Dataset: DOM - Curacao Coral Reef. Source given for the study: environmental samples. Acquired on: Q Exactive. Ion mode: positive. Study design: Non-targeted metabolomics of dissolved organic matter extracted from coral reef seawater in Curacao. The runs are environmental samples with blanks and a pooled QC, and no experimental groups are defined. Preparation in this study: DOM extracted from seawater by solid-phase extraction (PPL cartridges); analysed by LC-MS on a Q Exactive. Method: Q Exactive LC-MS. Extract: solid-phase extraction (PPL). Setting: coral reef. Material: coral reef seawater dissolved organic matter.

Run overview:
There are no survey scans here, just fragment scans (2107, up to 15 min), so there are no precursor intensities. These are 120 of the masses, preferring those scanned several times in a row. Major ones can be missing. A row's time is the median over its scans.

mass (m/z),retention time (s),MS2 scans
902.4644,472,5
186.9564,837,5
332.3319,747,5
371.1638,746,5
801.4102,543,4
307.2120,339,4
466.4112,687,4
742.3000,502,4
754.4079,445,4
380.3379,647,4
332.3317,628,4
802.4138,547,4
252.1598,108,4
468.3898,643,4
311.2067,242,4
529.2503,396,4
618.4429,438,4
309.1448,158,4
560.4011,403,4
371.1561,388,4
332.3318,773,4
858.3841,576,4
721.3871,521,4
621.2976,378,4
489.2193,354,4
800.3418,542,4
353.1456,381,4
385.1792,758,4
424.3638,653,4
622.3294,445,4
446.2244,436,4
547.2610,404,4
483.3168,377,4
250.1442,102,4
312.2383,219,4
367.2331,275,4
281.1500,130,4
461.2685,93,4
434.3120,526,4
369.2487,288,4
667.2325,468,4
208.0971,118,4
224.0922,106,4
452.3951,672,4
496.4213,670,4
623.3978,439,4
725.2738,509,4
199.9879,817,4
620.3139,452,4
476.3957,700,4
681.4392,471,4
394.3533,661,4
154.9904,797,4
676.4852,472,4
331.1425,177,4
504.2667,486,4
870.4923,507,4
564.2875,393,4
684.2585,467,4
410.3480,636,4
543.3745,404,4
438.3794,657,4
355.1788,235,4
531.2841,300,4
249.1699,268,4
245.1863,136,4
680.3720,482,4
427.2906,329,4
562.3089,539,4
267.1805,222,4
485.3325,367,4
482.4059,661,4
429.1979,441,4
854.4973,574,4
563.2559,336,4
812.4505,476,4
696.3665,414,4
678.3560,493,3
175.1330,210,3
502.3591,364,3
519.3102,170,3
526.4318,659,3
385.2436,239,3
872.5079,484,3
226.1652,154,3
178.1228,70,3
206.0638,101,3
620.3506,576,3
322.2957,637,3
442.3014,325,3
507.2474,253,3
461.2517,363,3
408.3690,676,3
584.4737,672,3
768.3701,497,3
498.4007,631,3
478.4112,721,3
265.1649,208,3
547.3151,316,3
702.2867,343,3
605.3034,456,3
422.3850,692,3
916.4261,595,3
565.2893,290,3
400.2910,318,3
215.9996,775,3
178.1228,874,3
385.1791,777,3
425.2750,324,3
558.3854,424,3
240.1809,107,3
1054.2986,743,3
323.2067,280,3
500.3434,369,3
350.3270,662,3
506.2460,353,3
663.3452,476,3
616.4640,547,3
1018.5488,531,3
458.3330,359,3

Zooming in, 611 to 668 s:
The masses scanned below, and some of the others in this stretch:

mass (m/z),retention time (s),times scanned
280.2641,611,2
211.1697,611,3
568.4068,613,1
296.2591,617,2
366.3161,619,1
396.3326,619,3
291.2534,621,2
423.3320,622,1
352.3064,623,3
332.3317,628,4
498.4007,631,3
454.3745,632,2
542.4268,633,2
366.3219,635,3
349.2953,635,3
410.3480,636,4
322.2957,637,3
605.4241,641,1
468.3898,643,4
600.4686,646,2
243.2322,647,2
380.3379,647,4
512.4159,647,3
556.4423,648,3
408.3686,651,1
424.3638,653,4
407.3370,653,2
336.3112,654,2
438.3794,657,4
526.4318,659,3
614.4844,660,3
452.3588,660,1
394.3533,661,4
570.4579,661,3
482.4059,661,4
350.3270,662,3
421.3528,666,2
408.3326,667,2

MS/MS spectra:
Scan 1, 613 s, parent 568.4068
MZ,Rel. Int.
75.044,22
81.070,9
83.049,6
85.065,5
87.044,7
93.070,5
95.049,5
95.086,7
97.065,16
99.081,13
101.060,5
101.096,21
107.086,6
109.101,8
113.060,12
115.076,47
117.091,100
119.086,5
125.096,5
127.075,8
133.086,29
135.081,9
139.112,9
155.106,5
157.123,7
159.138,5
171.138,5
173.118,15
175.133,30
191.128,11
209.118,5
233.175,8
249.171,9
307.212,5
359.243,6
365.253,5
Likely formula C28H54O10 ([M+NH4]+, ion C28H58NO10+).
Annotated peaks: 75.044 C3H7O2+; 81.070 C6H9+; 83.049 C5H7O+; 85.065 C5H9O+; 87.044 C4H7O2+; 93.070 C7H9+; 95.049 C6H7O+; 95.086 C7H11+; 97.065 C6H9O+; 99.081 C6H11O+; 101.060 C5H9O2+; 101.096 C6H13O+; 107.086 C8H11+; 109.101 C8H13+; 113.060 C6H9O2+; 115.076 C6H11O2+; 117.091 C6H13O2+; 119.086 C9H11+; 125.096 C8H13O+; 127.075 C7H11O2+; 133.086 C6H13O3+; 135.081 C9H11O+; 139.112 C9H15O+; 155.106 C9H15O2+; 157.123 C9H17O2+; 159.138 C9H19O2+; 171.138 C10H19O2+; 173.118 C9H17O3+; 175.133 C9H19O3+; 191.128 C9H19O4+; 209.118 C12H17O3+; 233.175 C12H25O4+; 249.171 C12H25O5+; 307.212 C15H31O6+; 365.253 C18H37O7+

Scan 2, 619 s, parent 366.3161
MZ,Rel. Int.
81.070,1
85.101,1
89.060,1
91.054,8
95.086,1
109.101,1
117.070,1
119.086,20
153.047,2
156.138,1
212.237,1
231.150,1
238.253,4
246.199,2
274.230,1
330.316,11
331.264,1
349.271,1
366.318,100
Fragments with one fitting formula: 119.086 C9H11+, 117.070 C9H9+, 95.086 C7H11+, 91.054 C7H7+, 89.060 C4H9O2+. Tentative formulas, best first: C26H40N+, score 0.46. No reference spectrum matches.

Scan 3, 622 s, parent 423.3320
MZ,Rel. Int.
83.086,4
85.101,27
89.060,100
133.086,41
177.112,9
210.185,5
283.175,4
Tentatively CCCCCCCCCCOCCOCCOCCOCCOCCOCCO or a related isomer (C22H46O7, [M+H]+).
Annotated peaks: 85.101 C6H13+; 89.060 C4H9O2+; 133.086 C6H13O3+; 177.112 C8H17O4+

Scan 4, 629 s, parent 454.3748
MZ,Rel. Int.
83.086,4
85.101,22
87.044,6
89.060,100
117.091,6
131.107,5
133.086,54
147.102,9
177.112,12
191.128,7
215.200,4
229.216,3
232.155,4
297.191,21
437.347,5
Tentatively CCCCCCCCCCCOCCOCCOCCOCCOCCOCCO or a related isomer (C23H48O7, [M+NH4]+).
Annotated peaks: 83.086 C6H11+; 85.101 C6H13+; 87.044 C4H7O2+; 89.060 C4H9O2+; 117.091 C6H13O2+; 131.107 C7H15O2+; 133.086 C6H13O3+; 147.102 C7H15O3+; 177.112 C8H17O4+; 191.128 C9H19O4+; 215.200 C13H27O2+; 297.191 C13H29O7+; 437.347 C23H49O7+ (NH3 lost)

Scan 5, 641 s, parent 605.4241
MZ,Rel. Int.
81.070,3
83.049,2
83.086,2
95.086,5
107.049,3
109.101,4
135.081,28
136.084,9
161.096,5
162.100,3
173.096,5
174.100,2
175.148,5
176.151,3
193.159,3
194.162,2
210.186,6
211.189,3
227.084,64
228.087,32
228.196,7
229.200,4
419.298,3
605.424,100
Likely Polidocanol, CCCCCCCCCCCCOCCOCCOCCOCCOCCOCCOCCOCCOCCO or a close isomer (C30H62O10, [M+Na]+). Another ion of the same compound would help confirm this.
Annotated peaks: 81.070 C6H9+; 95.086 C7H11+; 107.049 C7H7O+; 109.101 C8H13+; 135.081 C9H11O+; 161.096 C11H13O+; 173.096 C12H13O+; 175.148 C13H19+; 193.159 C13H21O+; 605.424 C30H62NaO10+ (precursor)

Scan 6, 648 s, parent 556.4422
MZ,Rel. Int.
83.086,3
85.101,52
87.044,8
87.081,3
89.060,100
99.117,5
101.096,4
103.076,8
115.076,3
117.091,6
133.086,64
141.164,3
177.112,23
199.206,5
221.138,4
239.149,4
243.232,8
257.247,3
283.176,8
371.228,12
Tentatively Octaethylene glycol monododecyl ether, CCCCCCCCCCCCOCCOCCOCCOCCOCCOCCOCCOCCO or a related isomer (C28H58O9, [M+NH4]+).
Annotated peaks: 85.101 C6H13+; 87.044 C4H7O2+; 89.060 C4H9O2+; 99.117 C7H15+; 101.096 C6H13O+; 103.076 C5H11O2+; 117.091 C6H13O2+; 133.086 C6H13O3+; 177.112 C8H17O4+; 199.206 C13H27O+; 221.138 C10H21O5+; 243.232 C15H31O2+; 283.176 C12H27O7+; 371.228 C16H35O9+

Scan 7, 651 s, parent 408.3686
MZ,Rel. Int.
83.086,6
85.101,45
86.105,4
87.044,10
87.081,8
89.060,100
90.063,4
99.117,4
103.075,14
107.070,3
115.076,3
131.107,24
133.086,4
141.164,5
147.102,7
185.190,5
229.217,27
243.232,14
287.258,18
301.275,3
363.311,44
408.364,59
Losses from the precursor: C2H7N to 363.311. Fragments with one fitting formula: 147.102 C7H15O3+, 141.164 C10H21+, 131.107 C7H15O2+, 103.075 C5H11O2+, 89.060 C4H9O2+, 87.081 C5H11O+, 87.044 C4H7O2+, 85.101 C6H13+, 83.086 C6H11+. No confident formula. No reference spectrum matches.

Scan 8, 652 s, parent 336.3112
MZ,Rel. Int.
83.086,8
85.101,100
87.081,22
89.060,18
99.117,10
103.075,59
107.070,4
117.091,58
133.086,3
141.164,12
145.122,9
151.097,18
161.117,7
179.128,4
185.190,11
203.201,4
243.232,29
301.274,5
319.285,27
Tentatively Triethylene Glycol Monododecyl Ether, CCCCCCCCCCCCOCCOCCOCCO or a related isomer (C18H38O4, [M+NH4]+).
Annotated peaks: 83.086 C6H11+; 85.101 C6H13+; 87.081 C5H11O+; 99.117 C7H15+; 103.075 C5H11O2+; 117.091 C6H13O2+; 141.164 C10H21+; 145.122 C8H17O2+; 151.097 C6H15O4+; 161.117 C8H17O3+; 203.201 C12H27O2+; 243.232 C15H31O2+; 301.274 C18H37O3+ (H2O + NH3 lost); 319.285 C18H39O4+ (NH3 lost)

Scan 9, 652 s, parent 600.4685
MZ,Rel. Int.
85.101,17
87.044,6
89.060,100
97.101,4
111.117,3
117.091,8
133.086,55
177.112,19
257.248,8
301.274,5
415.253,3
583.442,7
Elutes with scan 5, and together they fit one molecule, C30H62O10, as [M+Na]+ there and [M+NH4]+ here. Going by this scan only: Tentatively CCCCCCCCCCOCC(C)OCC(C)OCCOCCOCCOCCOCCOCCOCCO or a related isomer (C30H62O10, [M+NH4]+).
Annotated peaks: 85.101 C6H13+; 87.044 C4H7O2+; 89.060 C4H9O2+; 97.101 C7H13+; 117.091 C6H13O2+; 133.086 C6H13O3+; 177.112 C8H17O4+; 257.248 C16H33O2+; 301.274 C18H37O3+; 583.442 C30H63O10+ (NH3 lost)

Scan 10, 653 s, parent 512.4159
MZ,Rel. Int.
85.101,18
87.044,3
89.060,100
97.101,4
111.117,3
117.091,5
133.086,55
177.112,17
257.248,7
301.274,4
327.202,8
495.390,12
Tentatively Dodecylheptaglycol, CCCCCCCCCCCCOCCOCCOCCOCCOCCOCCOCCO or a related isomer (C26H54O8, [M+NH4]+). Likely class: Organooxygen compounds.
Annotated peaks: 85.101 C6H13+; 89.060 C4H9O2+; 97.101 C7H13+; 117.091 C6H13O2+; 133.086 C6H13O3+; 177.112 C8H17O4+; 257.248 C16H33O2+; 327.202 C14H31O8+; 495.390 C26H55O8+ (NH3 lost)

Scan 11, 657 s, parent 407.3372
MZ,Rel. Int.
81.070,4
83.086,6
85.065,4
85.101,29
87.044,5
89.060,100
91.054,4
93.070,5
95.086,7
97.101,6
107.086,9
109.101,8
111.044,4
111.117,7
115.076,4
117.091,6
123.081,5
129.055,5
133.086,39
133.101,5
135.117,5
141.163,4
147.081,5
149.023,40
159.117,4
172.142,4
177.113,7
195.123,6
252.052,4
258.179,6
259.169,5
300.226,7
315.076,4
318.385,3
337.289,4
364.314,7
Tentatively Laureth-5, CCCCCCCCCCCCOCCOCCOCCOCCOCCO or a related isomer (C22H46O6, [M+H]+).
Annotated peaks: 81.070 C6H9+; 83.086 C6H11+; 85.101 C6H13+; 87.044 C4H7O2+; 91.054 C7H7+; 93.070 C7H9+; 95.086 C7H11+; 97.101 C7H13+; 107.086 C8H11+; 109.101 C8H13+; 111.044 C6H7O2+; 111.117 C8H15+; 117.091 C6H13O2+; 123.081 C8H11O+; 129.055 C6H9O3+; 133.101 C10H13+; 135.117 C10H15+; 141.163 C10H21+; 147.081 C10H11O+; 195.123 C8H19O5+
Ranked candidates for C22H46O6 [M+H]+: Laureth-5, CCCCCCCCCCCCOCCOCCOCCOCCOCCO, p=0.17; none of these, p=0.83

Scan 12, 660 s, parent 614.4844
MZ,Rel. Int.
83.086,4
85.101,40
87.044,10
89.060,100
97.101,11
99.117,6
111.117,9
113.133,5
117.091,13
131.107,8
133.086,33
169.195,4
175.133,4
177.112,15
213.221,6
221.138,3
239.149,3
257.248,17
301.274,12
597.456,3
Likely formula C31H64O10 ([M+NH4]+, ion C31H68NO10+).
Annotated peaks: 83.086 C6H11+; 85.101 C6H13+; 87.044 C4H7O2+; 89.060 C4H9O2+; 97.101 C7H13+; 99.117 C7H15+; 111.117 C8H15+; 113.133 C8H17+; 117.091 C6H13O2+; 131.107 C7H15O2+; 133.086 C6H13O3+; 169.195 C12H25+; 177.112 C8H17O4+; 213.221 C14H29O+; 257.248 C16H33O2+; 301.274 C18H37O3+
Ranked candidates for C31H64O10 [M+NH4]+: CCCCCCCCCCOCCOCCOCCOCCOCCOCCOCCOCCOCCOC(C)C, p=0.18; none of these, p=0.82

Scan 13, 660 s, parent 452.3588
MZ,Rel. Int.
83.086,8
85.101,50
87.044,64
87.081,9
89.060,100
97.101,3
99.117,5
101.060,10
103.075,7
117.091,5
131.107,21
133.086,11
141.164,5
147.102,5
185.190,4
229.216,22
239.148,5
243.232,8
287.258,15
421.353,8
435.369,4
Ion formula probably C23H50NO7+.
Annotated peaks: 83.086 C6H11+; 85.101 C6H13+; 87.044 C4H7O2+; 87.081 C5H11O+; 89.060 C4H9O2+; 99.117 C7H15+; 101.060 C5H9O2+; 103.075 C5H11O2+; 117.091 C6H13O2+; 131.107 C7H15O2+; 133.086 C6H13O3+; 141.164 C10H21+; 147.102 C7H15O3+; 185.190 C12H25O+; 229.216 C14H29O2+; 239.148 C10H23O6+; 243.232 C15H31O2+; 287.258 C17H35O3+

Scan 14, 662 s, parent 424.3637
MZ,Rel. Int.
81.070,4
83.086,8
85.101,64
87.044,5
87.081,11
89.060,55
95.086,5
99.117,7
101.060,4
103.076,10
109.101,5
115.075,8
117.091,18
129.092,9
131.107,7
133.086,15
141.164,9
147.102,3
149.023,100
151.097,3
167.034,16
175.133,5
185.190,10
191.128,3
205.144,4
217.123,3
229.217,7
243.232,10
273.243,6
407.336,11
Comes out with scan 11, and the two masses fit one molecule, C22H46O6, as [M+H]+ there and [M+NH4]+ here. That would make the ion C22H50NO6+.
Annotated peaks: 83.086 C6H11+; 85.101 C6H13+; 87.044 C4H7O2+; 87.081 C5H11O+; 95.086 C7H11+; 99.117 C7H15+; 103.076 C5H11O2+; 109.101 C8H13+; 115.075 C6H11O2+; 117.091 C6H13O2+; 129.092 C7H13O2+; 131.107 C7H15O2+; 141.164 C10H21+; 175.133 C9H19O3+; 185.190 C12H25O+; 229.217 C14H29O2+; 407.336 C22H47O6+ (NH3 lost)

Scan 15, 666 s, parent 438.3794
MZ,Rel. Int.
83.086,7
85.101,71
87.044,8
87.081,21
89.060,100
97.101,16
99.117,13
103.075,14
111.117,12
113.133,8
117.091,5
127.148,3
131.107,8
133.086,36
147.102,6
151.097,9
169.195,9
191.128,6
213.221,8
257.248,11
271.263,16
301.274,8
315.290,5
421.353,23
Tentatively 2-[2-[2-[2-(2-tridecoxyethoxy)ethoxy]ethoxy]ethoxy]ethanol, CCCCCCCCCCCCCOCCOCCOCCOCCOCCO or a related isomer (C23H48O6, [M+NH4]+). This scan alone may not settle the call.
Annotated peaks: 83.086 C6H11+; 85.101 C6H13+; 87.044 C4H7O2+; 87.081 C5H11O+; 97.101 C7H13+; 99.117 C7H15+; 103.075 C5H11O2+; 111.117 C8H15+; 113.133 C8H17+; 117.091 C6H13O2+; 131.107 C7H15O2+; 147.102 C7H15O3+; 151.097 C6H15O4+; 169.195 C12H25+; 191.128 C9H19O4+; 213.221 C14H29O+; 421.353 C23H49O6+ (NH3 lost)
Ranked candidates for C23H48O6 [M+NH4]+: 2-[2-[2-[2-(2-tridecoxyethoxy)ethoxy]ethoxy]ethoxy]ethanol, CCCCCCCCCCCCCOCCOCCOCCOCCOCCO, p=0.26; none of these, p=0.74

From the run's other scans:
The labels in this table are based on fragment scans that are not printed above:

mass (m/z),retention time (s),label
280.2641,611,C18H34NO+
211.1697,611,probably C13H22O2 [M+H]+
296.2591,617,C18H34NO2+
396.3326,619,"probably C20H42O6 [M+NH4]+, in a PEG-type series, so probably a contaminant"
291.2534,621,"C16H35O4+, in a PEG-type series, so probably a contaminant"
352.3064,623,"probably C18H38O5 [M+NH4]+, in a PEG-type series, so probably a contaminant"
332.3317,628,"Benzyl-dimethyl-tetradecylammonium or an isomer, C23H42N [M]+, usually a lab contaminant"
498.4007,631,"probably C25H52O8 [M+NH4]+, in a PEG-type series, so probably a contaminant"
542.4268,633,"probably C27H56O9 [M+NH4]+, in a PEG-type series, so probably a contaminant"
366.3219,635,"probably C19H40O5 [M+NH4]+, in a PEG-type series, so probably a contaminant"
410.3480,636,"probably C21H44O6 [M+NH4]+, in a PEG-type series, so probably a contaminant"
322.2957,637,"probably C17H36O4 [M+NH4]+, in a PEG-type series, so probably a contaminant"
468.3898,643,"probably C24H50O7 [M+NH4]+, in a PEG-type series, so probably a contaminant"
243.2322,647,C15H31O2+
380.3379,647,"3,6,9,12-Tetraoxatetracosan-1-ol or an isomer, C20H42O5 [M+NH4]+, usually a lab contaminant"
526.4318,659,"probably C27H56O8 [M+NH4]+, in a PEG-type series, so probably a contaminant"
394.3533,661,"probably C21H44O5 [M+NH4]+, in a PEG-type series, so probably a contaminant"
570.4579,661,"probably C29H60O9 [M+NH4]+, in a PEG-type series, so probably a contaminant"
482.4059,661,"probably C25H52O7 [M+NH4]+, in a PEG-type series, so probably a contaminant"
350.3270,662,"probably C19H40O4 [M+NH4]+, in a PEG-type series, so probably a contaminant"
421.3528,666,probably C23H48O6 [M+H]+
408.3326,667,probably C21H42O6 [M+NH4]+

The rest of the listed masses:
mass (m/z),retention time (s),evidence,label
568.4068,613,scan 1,probably C28H54O10 [M+NH4]+
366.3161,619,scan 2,unlabelled
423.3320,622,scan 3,"tentatively CCCCCCCCCCOCCOCCOCCOCCOCCOCCO or an isomer, C22H46O7 [M+H]+, usually a lab contaminant"
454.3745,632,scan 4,"tentatively CCCCCCCCCCCOCCOCCOCCOCCOCCOCCO or an isomer, C23H48O7 [M+NH4]+, usually a lab contaminant"
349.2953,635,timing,"probably [M+H]+ of the molecule that gives 366.3219 (C19H40O5), in a PEG-type series, so probably a contaminant"
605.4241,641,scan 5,"likely Polidocanol or an isomer, C30H62O10 [M+Na]+, usually a lab contaminant"
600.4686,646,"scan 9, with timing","tentatively CCCCCCCCCCOCC(C)OCC(C)OCCOCCOCCOCCOCCOCCOCCO or an isomer, C30H62O10 [M+NH4]+, usually a lab contaminant, though it may just be [M+NH4]+ of the molecule that gives 605.4241 (likely Polidocanol or an isomer), usually a lab contaminant"
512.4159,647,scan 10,"tentatively Dodecylheptaglycol or an isomer, C26H54O8 [M+NH4]+, usually a lab contaminant"
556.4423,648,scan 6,"tentatively Octaethylene glycol monododecyl ether or an isomer, C28H58O9 [M+NH4]+, usually a lab contaminant"
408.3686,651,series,"likely a PEG-type polymer or detergent, in a series 44.026 Da apart in neutral mass"
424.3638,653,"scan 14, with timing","probably [M+NH4]+ of the molecule that gives 407.3370 (tentatively Laureth-5 or an isomer), usually a lab contaminant"
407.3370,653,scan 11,"tentatively Laureth-5 or an isomer, C22H46O6 [M+H]+, usually a lab contaminant"
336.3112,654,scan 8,"tentatively Triethylene Glycol Monododecyl Ether or an isomer, C18H38O4 [M+NH4]+, usually a lab contaminant"
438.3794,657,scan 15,"tentatively 2-[2-[2-[2-(2-tridecoxyethoxy)ethoxy]ethoxy]ethoxy]ethanol or an isomer, C23H48O6 [M+NH4]+, usually a lab contaminant"
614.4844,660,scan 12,probably C31H64O10 [M+NH4]+
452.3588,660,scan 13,tentatively C23H50NO7+

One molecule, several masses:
- At 635 s, 2 masses probably come from one molecule, C19H40O5, in a PEG-type series, so probably a contaminant: 366.3219 [M+NH4]+ and 349.2953 [M+H]+.
- At 653 s, 2 masses probably come from one molecule, tentatively Laureth-5 or an isomer (C22H46O6), usually a lab contaminant: 407.3370 [M+H]+ and 424.3638 [M+NH4]+.